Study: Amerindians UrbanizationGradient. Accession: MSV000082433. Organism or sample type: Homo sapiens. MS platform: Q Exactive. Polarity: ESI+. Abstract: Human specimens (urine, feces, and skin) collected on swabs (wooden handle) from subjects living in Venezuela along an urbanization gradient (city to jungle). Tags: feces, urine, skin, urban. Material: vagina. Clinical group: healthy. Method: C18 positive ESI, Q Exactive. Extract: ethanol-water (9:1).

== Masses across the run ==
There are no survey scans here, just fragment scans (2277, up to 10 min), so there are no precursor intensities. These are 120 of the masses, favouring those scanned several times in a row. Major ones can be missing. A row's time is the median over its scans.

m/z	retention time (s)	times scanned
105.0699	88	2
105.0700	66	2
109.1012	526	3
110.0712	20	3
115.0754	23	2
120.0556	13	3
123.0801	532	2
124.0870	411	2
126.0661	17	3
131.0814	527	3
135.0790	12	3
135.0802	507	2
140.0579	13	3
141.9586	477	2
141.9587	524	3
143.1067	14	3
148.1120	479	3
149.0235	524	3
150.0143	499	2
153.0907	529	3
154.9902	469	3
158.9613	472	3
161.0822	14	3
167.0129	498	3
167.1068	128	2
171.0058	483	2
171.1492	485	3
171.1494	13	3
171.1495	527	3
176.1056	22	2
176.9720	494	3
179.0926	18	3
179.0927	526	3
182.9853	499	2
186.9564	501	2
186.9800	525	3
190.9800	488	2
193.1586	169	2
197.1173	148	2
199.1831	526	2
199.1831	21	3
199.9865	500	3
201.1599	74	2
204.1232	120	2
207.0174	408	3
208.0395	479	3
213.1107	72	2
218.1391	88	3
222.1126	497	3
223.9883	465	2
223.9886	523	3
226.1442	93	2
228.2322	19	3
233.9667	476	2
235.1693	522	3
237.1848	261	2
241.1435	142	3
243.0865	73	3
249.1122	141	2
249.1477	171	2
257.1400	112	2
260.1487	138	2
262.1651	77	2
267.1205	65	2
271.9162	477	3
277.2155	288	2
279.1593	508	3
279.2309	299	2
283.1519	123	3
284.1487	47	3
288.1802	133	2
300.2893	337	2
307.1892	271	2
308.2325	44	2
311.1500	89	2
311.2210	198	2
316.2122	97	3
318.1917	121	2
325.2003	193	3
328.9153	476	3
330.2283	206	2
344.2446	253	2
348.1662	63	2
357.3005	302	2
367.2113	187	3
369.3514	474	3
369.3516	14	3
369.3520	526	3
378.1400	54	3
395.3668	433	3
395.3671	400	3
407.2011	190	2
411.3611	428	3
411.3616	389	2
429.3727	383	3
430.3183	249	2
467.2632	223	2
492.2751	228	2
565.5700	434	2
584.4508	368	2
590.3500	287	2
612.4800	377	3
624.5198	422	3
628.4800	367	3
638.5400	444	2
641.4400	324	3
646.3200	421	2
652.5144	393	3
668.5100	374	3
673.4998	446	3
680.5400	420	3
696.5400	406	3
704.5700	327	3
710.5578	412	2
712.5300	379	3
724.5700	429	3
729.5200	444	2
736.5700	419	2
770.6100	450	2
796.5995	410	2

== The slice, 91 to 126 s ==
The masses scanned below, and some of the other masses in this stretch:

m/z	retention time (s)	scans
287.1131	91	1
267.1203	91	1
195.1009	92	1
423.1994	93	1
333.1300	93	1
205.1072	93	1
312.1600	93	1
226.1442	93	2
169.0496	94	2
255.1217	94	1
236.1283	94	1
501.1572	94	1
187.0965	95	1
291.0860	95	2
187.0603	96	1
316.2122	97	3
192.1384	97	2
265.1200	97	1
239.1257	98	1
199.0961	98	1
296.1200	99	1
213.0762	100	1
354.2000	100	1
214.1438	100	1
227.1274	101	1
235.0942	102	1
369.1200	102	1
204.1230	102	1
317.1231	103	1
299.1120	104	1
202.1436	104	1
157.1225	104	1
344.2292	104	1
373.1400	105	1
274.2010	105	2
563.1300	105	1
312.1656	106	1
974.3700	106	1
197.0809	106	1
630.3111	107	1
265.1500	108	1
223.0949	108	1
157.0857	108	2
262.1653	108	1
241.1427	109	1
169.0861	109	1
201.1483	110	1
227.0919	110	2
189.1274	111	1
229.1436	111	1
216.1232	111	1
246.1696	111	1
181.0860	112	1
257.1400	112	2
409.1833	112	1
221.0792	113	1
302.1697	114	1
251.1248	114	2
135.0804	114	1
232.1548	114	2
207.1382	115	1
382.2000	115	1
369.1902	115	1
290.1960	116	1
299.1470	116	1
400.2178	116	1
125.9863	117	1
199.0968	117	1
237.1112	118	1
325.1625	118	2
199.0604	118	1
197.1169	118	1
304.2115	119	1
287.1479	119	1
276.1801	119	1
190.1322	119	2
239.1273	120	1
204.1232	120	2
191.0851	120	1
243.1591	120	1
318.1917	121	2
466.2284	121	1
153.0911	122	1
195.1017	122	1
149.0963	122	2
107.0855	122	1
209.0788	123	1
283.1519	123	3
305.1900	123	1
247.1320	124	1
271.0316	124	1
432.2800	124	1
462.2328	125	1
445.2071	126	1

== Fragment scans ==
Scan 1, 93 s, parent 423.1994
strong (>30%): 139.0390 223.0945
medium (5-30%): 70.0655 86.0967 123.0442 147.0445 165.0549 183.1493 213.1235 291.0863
Small ions: 86.0967 C5H12N+, 70.0655 C4H8N+.

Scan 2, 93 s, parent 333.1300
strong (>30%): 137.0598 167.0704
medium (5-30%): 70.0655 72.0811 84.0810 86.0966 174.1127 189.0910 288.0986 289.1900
Possibly a dimer of the ion at 167.0704. Small ions: 86.0966 C5H12N+, 84.0810 C5H10N+, 72.0811 C4H10N+, 70.0655 C4H8N+. Ranked ion formulas (unconfirmed): C13H21N2O8+, score 0.31; C14H25N2O3S2+, score 0.14.

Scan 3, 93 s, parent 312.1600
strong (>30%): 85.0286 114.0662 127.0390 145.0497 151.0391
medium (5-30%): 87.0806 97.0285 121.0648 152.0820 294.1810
Small ions: 85.0286 C4H5O2+.

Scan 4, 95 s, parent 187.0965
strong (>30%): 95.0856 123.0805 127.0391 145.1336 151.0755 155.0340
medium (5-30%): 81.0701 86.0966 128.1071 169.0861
Neutral losses: H2O to 169.0861, 2 H2O to 151.0755. Small ions: 95.0856 C7H11+, 81.0701 C6H9+.

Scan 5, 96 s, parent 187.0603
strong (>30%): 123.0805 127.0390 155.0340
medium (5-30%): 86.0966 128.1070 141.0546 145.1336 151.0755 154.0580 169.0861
Neutral losses: CH4O to 155.0340, CH2O2 to 141.0546, C2H4O2 to 127.0390.

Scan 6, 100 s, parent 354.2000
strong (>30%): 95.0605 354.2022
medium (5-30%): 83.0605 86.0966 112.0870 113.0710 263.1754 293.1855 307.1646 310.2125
Ion formula probably C17H28N3O5+.
Peak assignments: 354.2022 = C17H28N3O5+ (precursor); 310.2125 = C16H28N3O3+ (loss of CO2); 307.1646 = C16H23N2O4+ (loss of CH5NO); 293.1855 = C16H25N2O3+ (loss of CH3NO2); 263.1754 = C15H23N2O2+ (loss of C2H5NO3); 113.0710 = C5H9N2O+; 112.0870 = C5H10N3+; 95.0605 = C5H7N2+; 86.0966 = C5H12N+; 83.0605 = C4H7N2+

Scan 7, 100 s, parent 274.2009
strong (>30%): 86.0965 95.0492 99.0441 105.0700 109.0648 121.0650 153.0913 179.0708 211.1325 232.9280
Ion formula probably C14H28NO4+.
Peak assignments: 211.1325 = C12H19O3+; 121.0650 = C8H9O+; 109.0648 = C7H9O+; 105.0700 = C8H9+; 99.0441 = C5H7O2+ (loss of C9H21NO2); 95.0492 = C6H7O+; 86.0965 = C5H12N+ (loss of C9H16O4)

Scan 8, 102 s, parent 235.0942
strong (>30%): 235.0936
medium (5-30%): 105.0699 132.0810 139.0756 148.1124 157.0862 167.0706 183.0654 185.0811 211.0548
Small ions: 157.0862 C8H13O3+, 132.0810 C9H10N+, 105.0699 C8H9+.

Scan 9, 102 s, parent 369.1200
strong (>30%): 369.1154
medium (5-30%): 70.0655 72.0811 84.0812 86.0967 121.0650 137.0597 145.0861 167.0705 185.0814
Small ions: 121.0650 C8H9O+, 86.0967 C5H12N+, 84.0812 C5H10N+, 72.0811 C4H10N+, 70.0655 C4H8N+. Ranked ion formulas (unconfirmed): C18H17N4O5+, score 0.13.

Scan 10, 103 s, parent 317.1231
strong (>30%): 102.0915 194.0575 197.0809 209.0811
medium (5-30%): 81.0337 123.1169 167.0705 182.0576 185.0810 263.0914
C14H21O8+; most likely C14H20O8 as [M+H]+. No structure assigned.
Peak assignments: 263.0914 = C14H15O5+ (loss of 3 H2O); 209.0811 = C11H13O4+ (loss of C3H8O4); 197.0809 = C10H13O4+ (loss of C4H8O4); 194.0575 = C10H10O4+•; 185.0810 = C9H13O4+ (loss of C5H8O4); 182.0576 = C9H10O4+•; 167.0705 = C9H11O3+ (loss of C5H10O5); 123.1169 = C9H15+ (loss of C5H6O8); 81.0337 = C5H5O+

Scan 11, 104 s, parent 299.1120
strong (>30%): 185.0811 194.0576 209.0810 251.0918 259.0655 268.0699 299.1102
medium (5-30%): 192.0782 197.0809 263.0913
Neutral losses: CH5N to 268.0699, 2 H2O to 263.0913.

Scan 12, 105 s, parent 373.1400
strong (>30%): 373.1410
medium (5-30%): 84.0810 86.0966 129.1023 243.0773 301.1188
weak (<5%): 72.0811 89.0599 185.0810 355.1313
Neutral losses: H2O to 355.1313. Ranked ion formulas (unconfirmed): C19H21N2O6+, score 0.78; C14H26N2NaO6S+, score 0.21. Top candidate: [M+H]+ of C19H20N2O6. Assuming C19H21N2O6+: fragment formulas: 301.1188 C16H17N2O4+, 243.0773 C13H11N2O3+, 185.0810 C9H13O4+, 129.1023 C6H13N2O+, 89.0599 C4H9O2+, 86.0966 C5H12N+, 84.0810 C5H10N+, 72.0811 C4H10N+.

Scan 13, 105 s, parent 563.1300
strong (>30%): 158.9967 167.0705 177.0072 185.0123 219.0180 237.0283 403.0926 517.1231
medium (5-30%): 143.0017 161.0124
Neutral losses: CH2O2 to 517.1231. Ranked ion formulas (unconfirmed): C19H33O15P2+, score 0.16.

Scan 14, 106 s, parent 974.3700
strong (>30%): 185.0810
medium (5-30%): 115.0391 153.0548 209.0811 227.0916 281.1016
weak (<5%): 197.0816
Ion formula probably C40H64NO26+.
Peak assignments: 281.1016 = C14H17O6+; 227.0916 = C11H15O5+; 209.0811 = C11H13O4+; 197.0816 = C10H13O4+; 185.0810 = C9H13O4+; 153.0548 = C8H9O3+; 115.0391 = C5H7O3+

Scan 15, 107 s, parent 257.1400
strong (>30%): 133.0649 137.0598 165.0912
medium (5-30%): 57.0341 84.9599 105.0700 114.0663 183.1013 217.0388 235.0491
C13H21O5+; most likely C13H20O5 as [M+H]+. No structure assigned.
Peak assignments: 183.1013 = C10H15O3+ (loss of C3H6O2); 165.0912 = C10H13O2+ (loss of C3H8O3); 137.0598 = C8H9O2+ (loss of C5H12O3); 133.0649 = C9H9O+; 105.0700 = C8H9+ (loss of C5H12O5); 57.0341 = C3H5O+
Ranked candidates for C13H20O5 [M+H]+: 2-[4-(3-Hydroxypropyl)-2-methoxyphenoxy]-1,3-propanediol, COc1cc(CCCO)ccc1OC(CO)CO, p=25%; other, p=75%

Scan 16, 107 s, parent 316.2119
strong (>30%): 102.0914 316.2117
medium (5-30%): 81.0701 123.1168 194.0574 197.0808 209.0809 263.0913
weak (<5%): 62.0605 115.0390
C16H30NO5+; most likely C16H29NO5 as [M+H]+. No structure assigned.
Peak assignments: 316.2117 = C16H30NO5+ (precursor); 123.1168 = C9H15+ (loss of C7H15NO5); 115.0390 = C5H7O3+; 102.0914 = C5H12NO+; 81.0701 = C6H9+; 62.0605 = C2H8NO+
Ranked candidates for C16H29NO5 [M+H]+: CC1(C)CC(OC(=O)CCCC(=O)O)CC(C)(C)N1CCO (in silico), p=13%; COC(=O)CCC(=O)OCCN1C(C)(C)CC(O)CC1(C)C, p=3%; other, p=84%

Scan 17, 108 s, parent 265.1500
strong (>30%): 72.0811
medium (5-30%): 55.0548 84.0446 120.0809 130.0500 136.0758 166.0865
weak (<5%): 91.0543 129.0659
Small ions: 130.0500 C5H8NO3+, 120.0809 C8H10N+, 84.0446 C4H6NO+, 72.0811 C4H10N+, 55.0548 C4H7+. Ranked ion formulas (unconfirmed): C9H21N4O5+, score 0.11.

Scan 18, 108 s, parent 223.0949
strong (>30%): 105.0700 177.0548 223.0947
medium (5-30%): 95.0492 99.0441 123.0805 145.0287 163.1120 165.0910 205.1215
Small ions: 105.0700 C8H9+.

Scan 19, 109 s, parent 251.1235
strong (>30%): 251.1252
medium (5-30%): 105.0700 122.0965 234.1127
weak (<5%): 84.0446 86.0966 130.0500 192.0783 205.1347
Small ions: 130.0500 C5H8NO3+, 84.0446 C4H6NO+.

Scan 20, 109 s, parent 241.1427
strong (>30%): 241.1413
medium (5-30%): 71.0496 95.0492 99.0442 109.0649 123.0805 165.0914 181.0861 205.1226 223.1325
Neutral losses: H2O to 223.1325, 2 H2O to 205.1226. Ranked ion formulas (unconfirmed): C13H21O4+, score 0.87. Top candidate: [M+H]+ of C13H20O4. Assuming C13H21O4+: assigned product ions: 223.1325 C13H19O3+, 205.1226 C13H17O2+, 181.0861 C10H13O3+, 165.0914 C10H13O2+, 109.0649 C7H9O+, 99.0442 C5H7O2+, 95.0492 C6H7O+, 71.0496 C4H7O+.

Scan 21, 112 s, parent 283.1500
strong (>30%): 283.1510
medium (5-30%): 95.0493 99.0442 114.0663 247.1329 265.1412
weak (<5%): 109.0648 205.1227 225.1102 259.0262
Ion formula probably C13H24NaO5+. A better scan would help confirm this.
Peak assignments: 283.1510 = C13H24NaO5+ (precursor); 265.1412 = C13H22NaO4+ (loss of H2O); 225.1102 = C10H18NaO4+ (loss of C3H6O); 205.1227 = C13H17O2+; 109.0648 = C7H9O+; 99.0442 = C5H7O2+ (loss of C8H17NaO3); 95.0493 = C6H7O+

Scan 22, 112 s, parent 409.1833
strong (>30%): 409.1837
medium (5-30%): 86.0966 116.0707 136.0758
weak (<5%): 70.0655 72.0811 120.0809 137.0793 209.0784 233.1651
Small ions: 120.0809 C8H10N+, 116.0707 C5H10NO2+, 86.0966 C5H12N+, 72.0811 C4H10N+, 70.0655 C4H8N+.

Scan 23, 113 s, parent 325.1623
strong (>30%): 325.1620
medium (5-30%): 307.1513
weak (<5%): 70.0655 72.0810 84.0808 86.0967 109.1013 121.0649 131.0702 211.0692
Neutral losses: H2O to 307.1513. Small ions: 109.1013 C8H13+, 86.0967 C5H12N+, 84.0808 C5H10N+, 72.0810 C4H10N+, 70.0655 C4H8N+. Ranked ion formulas (unconfirmed): C12H25N2O8+, score 0.10.

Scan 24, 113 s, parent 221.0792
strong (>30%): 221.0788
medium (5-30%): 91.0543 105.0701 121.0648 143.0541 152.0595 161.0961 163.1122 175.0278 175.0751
Neutral losses: CH2O2 to 175.0751. Small ions: 105.0701 C8H9+, 91.0543 C7H7+.

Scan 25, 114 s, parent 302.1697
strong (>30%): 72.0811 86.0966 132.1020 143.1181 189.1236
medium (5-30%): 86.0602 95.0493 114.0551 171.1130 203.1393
C13H24N3O5+; most likely C13H23N3O5 as [M+H]+. No structure assigned.
Peak assignments: 203.1393 = C9H19N2O3+ (loss of C4H5NO2); 189.1236 = C8H17N2O3+ (loss of C5H7NO2); 171.1130 = C8H15N2O2+ (loss of C5H9NO3); 143.1181 = C7H15N2O+ (loss of C6H9NO4); 132.1020 = C6H14NO2+ (loss of C7H10N2O3); 114.0551 = C5H8NO2+ (loss of C8H16N2O3); 95.0493 = C6H7O+; 86.0966 = C5H12N+; 86.0602 = C4H8NO+; 72.0811 = C4H10N+

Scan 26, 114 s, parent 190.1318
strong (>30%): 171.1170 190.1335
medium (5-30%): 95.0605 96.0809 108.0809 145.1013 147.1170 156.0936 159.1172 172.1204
Small ions: 108.0809 C7H10N+, 96.0809 C6H10N+, 95.0605 C5H7N2+.

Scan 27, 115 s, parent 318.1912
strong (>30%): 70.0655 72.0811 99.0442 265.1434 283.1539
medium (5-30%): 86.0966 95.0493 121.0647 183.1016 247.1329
The ion is C15H28NO6+. A better scan would help confirm this.
Peak assignments: 283.1539 = C15H23O5+ (loss of H2O + NH3); 265.1434 = C15H21O4+ (loss of 2 H2O + NH3); 247.1329 = C15H19O3+; 183.1016 = C10H15O3+ (loss of C5H13NO3); 121.0647 = C8H9O+; 99.0442 = C5H7O2+; 95.0493 = C6H7O+

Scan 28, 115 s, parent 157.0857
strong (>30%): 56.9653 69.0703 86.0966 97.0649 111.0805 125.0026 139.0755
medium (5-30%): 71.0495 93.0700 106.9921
Neutral losses: H2O to 139.0755, CH2O2 to 111.0805, C2H4O2 to 97.0649, CH2O2 + H2O to 93.0700. Small ions: 93.0700 C7H9+, 71.0495 C4H7O+, 69.0703 C5H9+.

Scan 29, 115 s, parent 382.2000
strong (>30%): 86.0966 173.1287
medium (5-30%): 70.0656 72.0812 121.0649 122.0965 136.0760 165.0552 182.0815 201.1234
C18H28N3O6+; most likely C18H27N3O6 as [M+H]+. No structure assigned.
Peak assignments: 201.1234 = C9H17N2O3+ (loss of C9H11NO3); 182.0815 = C9H12NO3+; 173.1287 = C8H17N2O2+; 165.0552 = C9H9O3+; 136.0760 = C8H10NO+; 122.0965 = C8H12N+; 121.0649 = C8H9O+; 86.0966 = C5H12N+; 72.0812 = C4H10N+; 70.0656 = C4H8N+

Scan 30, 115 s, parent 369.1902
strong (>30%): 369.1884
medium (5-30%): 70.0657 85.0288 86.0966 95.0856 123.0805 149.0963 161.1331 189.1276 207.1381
Neutral losses: C6H10O5 to 207.1381, C6H12O6 to 189.1276. Small ions: 161.1331 C12H17+, 95.0856 C7H11+, 86.0966 C5H12N+, 85.0288 C4H5O2+, 70.0657 C4H8N+.

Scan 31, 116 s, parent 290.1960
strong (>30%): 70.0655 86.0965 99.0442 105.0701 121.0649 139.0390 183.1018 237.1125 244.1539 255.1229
Ion formula probably C14H28NO5+. A better scan would help confirm this.
Peak assignments: 244.1539 = C12H22NO4+ (loss of C2H6O); 139.0390 = C7H7O3+; 121.0649 = C8H9O+; 105.0701 = C8H9+; 99.0442 = C5H7O2+ (loss of C9H21NO3); 86.0965 = C5H12N+; 70.0655 = C4H8N+

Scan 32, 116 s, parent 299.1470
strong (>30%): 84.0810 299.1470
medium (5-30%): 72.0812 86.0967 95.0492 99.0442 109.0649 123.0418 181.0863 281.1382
Small ions: 86.0967 C5H12N+, 84.0810 C5H10N+, 72.0812 C4H10N+.

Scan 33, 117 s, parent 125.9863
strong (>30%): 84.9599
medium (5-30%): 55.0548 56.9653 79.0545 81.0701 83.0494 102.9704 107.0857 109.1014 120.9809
Not annotated.

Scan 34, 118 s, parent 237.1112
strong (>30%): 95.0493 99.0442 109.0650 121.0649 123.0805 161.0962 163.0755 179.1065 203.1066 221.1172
No annotation.

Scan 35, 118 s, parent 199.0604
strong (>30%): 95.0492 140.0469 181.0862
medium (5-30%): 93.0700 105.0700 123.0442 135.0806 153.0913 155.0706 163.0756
[M+H]+ of C9H10O5; a weak lead is Syringic acid, COc1cc(C(=O)O)cc(OC)c1O or something close to it. Likely class: Benzene and substituted derivatives.
Peak assignments: 155.0706 = C8H11O3+ (loss of CO2); 140.0469 = C7H8O3+•; 123.0442 = C7H7O2+ (loss of C2H4O3); 95.0492 = C6H7O+ (loss of C3H4O4); 93.0700 = C7H9+ (loss of C2H2O5)
Ranked candidates for C9H10O5 [M+H]+: Syringic acid, COc1cc(C(=O)O)cc(OC)c1O, p=22%; 3-Hydroxy-4,5-dimethoxybenzoic acid, COc1cc(C(=O)O)cc(O)c1OC, p=11%; other, p=67%

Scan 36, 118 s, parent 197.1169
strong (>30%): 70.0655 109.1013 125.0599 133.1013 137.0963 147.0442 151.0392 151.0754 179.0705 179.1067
Neutral losses: H2O to 179.1067, C2H6O to 151.0754, C2H4O2 to 137.0963. Small ions: 109.1013 C8H13+.

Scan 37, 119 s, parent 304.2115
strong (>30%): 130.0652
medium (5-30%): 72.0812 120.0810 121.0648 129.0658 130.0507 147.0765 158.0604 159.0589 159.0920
A weak lead: CAR 8:0;O, C15H29NO5, [M+H]+. A better scan would help confirm this.
Peak assignments: 130.0652 = C9H8N+; 130.0507 = C5H8NO3+ (loss of C10H22O2); 121.0648 = C8H9O+; 120.0810 = C8H10N+; 72.0812 = C4H10N+

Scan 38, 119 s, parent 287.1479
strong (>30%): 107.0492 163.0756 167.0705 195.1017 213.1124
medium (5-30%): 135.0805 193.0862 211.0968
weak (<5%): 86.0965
C14H23O6+; most likely C14H22O6 as [M+H]+. No structure assigned.
Peak assignments: 213.1124 = C11H17O4+ (loss of C3H6O2); 211.0968 = C11H15O4+ (loss of C3H8O2); 195.1017 = C11H15O3+ (loss of C3H8O3); 193.0862 = C11H13O3+; 167.0705 = C9H11O3+ (loss of C5H12O3); 135.0805 = C9H11O+ (loss of C5H12O5); 107.0492 = C7H7O+ (loss of C7H16O5)
Ranked candidates for C14H22O6 [M+H]+: COc1cc(CCCO)cc(OC)c1OC(CO)CO, p=14%; other, p=86%

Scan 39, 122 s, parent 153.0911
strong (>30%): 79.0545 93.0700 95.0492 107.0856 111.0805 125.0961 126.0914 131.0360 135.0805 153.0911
The ion is C9H13O2+.
Peak assignments: 153.0911 = C9H13O2+ (precursor); 135.0805 = C9H11O+ (loss of H2O); 111.0805 = C7H11O+ (loss of C2H2O); 107.0856 = C8H11+ (loss of CH2O2); 95.0492 = C6H7O+ (loss of C3H6O); 93.0700 = C7H9+ (loss of C2H4O2); 79.0545 = C6H7+ (loss of C3H6O2)

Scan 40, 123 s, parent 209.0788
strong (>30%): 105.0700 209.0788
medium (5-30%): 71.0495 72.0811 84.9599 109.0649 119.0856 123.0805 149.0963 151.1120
Ion formula probably C9H14NaO4+.
Peak assignments: 209.0788 = C9H14NaO4+ (precursor); 109.0649 = C7H9O+ (loss of C2H5NaO3); 105.0700 = C8H9+; 71.0495 = C4H7O+ (loss of C5H7NaO3)

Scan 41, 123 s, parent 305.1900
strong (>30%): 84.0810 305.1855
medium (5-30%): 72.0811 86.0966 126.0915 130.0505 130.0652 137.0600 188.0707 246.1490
Small ions: 130.0505 C5H8NO3+, 86.0966 C5H12N+, 84.0810 C5H10N+, 72.0811 C4H10N+.

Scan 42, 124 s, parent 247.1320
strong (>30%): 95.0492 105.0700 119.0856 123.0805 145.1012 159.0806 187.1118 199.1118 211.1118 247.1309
The ion is C13H20NaO3+. This ion alone may not settle the call.
Peak assignments: 247.1309 = C13H20NaO3+ (precursor); 187.1118 = C13H15O+; 159.0806 = C11H11O+; 145.1012 = C11H13+; 119.0856 = C9H11+ (loss of C4H9NaO3); 105.0700 = C8H9+ (loss of C5H11NaO3); 95.0492 = C6H7O+ (loss of C7H13NaO2)

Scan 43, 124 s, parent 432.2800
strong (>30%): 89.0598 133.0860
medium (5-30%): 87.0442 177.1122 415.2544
[M+NH4]+ of C18H38O10, probably Nonaethylene glycol, OCCOCCOCCOCCOCCOCCOCCOCCOCCO. Likely class: Organooxygen compounds.
Peak assignments: 415.2544 = C18H39O10+ (loss of NH3); 177.1122 = C8H17O4+ (*CCOCCOCCOCCO); 89.0598 = C4H9O2+ (*CCOCCO); 87.0442 = C4H7O2+
Ranked candidates for C18H38O10 [M+NH4]+: Nonaethylene glycol, OCCOCCOCCOCCOCCOCCOCCOCCOCCO, p=88%; other, p=12%

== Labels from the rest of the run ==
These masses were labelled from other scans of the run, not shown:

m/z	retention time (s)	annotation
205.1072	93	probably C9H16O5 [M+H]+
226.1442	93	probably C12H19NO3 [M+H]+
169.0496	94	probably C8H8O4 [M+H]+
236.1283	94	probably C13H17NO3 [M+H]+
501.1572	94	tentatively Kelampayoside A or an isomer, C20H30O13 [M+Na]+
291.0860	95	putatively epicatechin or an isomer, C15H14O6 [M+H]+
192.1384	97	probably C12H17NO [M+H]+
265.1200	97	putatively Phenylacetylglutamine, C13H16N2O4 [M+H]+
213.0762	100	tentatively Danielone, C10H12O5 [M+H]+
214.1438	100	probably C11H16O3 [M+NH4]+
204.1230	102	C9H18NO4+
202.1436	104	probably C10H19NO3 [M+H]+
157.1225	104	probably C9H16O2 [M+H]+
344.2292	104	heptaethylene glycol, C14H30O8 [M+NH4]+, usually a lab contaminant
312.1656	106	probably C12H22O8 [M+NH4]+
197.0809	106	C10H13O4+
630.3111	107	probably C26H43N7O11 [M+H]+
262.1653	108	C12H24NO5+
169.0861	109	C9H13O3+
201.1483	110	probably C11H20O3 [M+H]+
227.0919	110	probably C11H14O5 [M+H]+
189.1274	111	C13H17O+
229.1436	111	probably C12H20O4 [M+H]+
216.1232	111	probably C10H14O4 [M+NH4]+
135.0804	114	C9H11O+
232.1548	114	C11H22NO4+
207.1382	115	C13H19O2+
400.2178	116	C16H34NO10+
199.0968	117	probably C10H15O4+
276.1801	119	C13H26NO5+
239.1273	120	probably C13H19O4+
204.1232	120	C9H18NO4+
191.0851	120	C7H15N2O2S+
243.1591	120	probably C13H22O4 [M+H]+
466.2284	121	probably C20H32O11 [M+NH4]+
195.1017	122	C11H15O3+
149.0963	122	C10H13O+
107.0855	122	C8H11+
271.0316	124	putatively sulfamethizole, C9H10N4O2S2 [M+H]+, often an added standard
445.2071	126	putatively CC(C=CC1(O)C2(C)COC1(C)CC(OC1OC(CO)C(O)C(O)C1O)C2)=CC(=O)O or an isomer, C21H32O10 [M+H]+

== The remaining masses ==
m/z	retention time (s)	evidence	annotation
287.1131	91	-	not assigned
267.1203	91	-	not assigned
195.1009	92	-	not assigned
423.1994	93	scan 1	not assigned
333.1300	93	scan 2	not assigned
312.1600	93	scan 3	not assigned
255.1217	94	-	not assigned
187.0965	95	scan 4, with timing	probably [M+H-H2O]+ of the molecule that gives 205.1072 (C9H16O5)
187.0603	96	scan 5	not assigned
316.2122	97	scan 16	probably C16H29NO5 [M+H]+
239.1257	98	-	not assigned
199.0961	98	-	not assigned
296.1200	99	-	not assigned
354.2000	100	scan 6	tentatively C17H28N3O5+
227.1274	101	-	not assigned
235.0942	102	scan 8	not assigned
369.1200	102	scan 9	not assigned
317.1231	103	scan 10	probably C14H20O8 [M+H]+
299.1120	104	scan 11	not assigned
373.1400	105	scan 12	not assigned
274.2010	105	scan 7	tentatively C14H28NO4+
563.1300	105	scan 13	not assigned
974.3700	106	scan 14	tentatively C40H64NO26+
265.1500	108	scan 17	not assigned
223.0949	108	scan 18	not assigned
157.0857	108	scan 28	not assigned
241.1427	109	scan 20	not assigned
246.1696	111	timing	probably [M+NH4]+ of the molecule that gives 229.1436 (C12H20O4)
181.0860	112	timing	probably [M+H-H2O]+ of the molecule that gives 216.1232 (C10H14O4)
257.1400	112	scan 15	probably C13H20O5 [M+H]+
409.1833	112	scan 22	not assigned
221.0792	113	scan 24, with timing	probably [M+Na]+ of the molecule that gives 216.1232 (C10H14O4)
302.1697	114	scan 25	probably C13H23N3O5 [M+H]+
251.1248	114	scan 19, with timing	probably [M+Na]+ of the molecule that gives 229.1436 (C12H20O4)
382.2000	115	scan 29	probably C18H27N3O6 [M+H]+
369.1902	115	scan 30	not assigned
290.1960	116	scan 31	tentatively C14H28NO5+
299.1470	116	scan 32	not assigned
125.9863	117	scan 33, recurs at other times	not assigned (perhaps background, or a peak's tail)
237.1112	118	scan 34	not assigned
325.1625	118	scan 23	not assigned
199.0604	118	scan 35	tentatively Syringic acid or an isomer, C9H10O5 [M+H]+
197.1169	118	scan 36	not assigned
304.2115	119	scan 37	tentatively CAR 8:0;O, C15H29NO5 [M+H]+
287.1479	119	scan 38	probably C14H22O6 [M+H]+
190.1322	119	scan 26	not assigned
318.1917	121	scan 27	probably C15H28NO6+
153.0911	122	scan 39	C9H13O2+
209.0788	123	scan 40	tentatively C9H14NaO4+
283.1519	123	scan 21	tentatively C13H24NaO5+
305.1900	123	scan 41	not assigned
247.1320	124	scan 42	probably C13H20NaO3+
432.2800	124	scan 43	likely Nonaethylene glycol, C18H38O10 [M+NH4]+, usually a lab contaminant
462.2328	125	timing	probably [M+NH4]+ of the molecule that gives 445.2071 (C21H32O10)

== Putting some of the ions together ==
- At 93 s, 2 masses probably come from one molecule, C9H16O5: 205.1072 [M+H]+ and 187.0965 [M+H-H2O]+.
- At 111 s, 3 masses probably come from one molecule, C12H20O4: 229.1436 [M+H]+, 251.1248 [M+Na]+ and 246.1696 [M+NH4]+.
- At 111 s, 3 masses probably come from one molecule, C10H14O4: 216.1232 [M+NH4]+, 221.0792 [M+Na]+ and 181.0860 [M+H-H2O]+.
- At 126 s, 2 masses probably come from one molecule, putatively CC(C=CC1(O)C2(C)COC1(C)CC(OC1OC(CO)C(O)C(O)C1O)C2)=CC(=O)O or an isomer (C21H32O10): 445.2071 [M+H]+ and 462.2328 [M+NH4]+.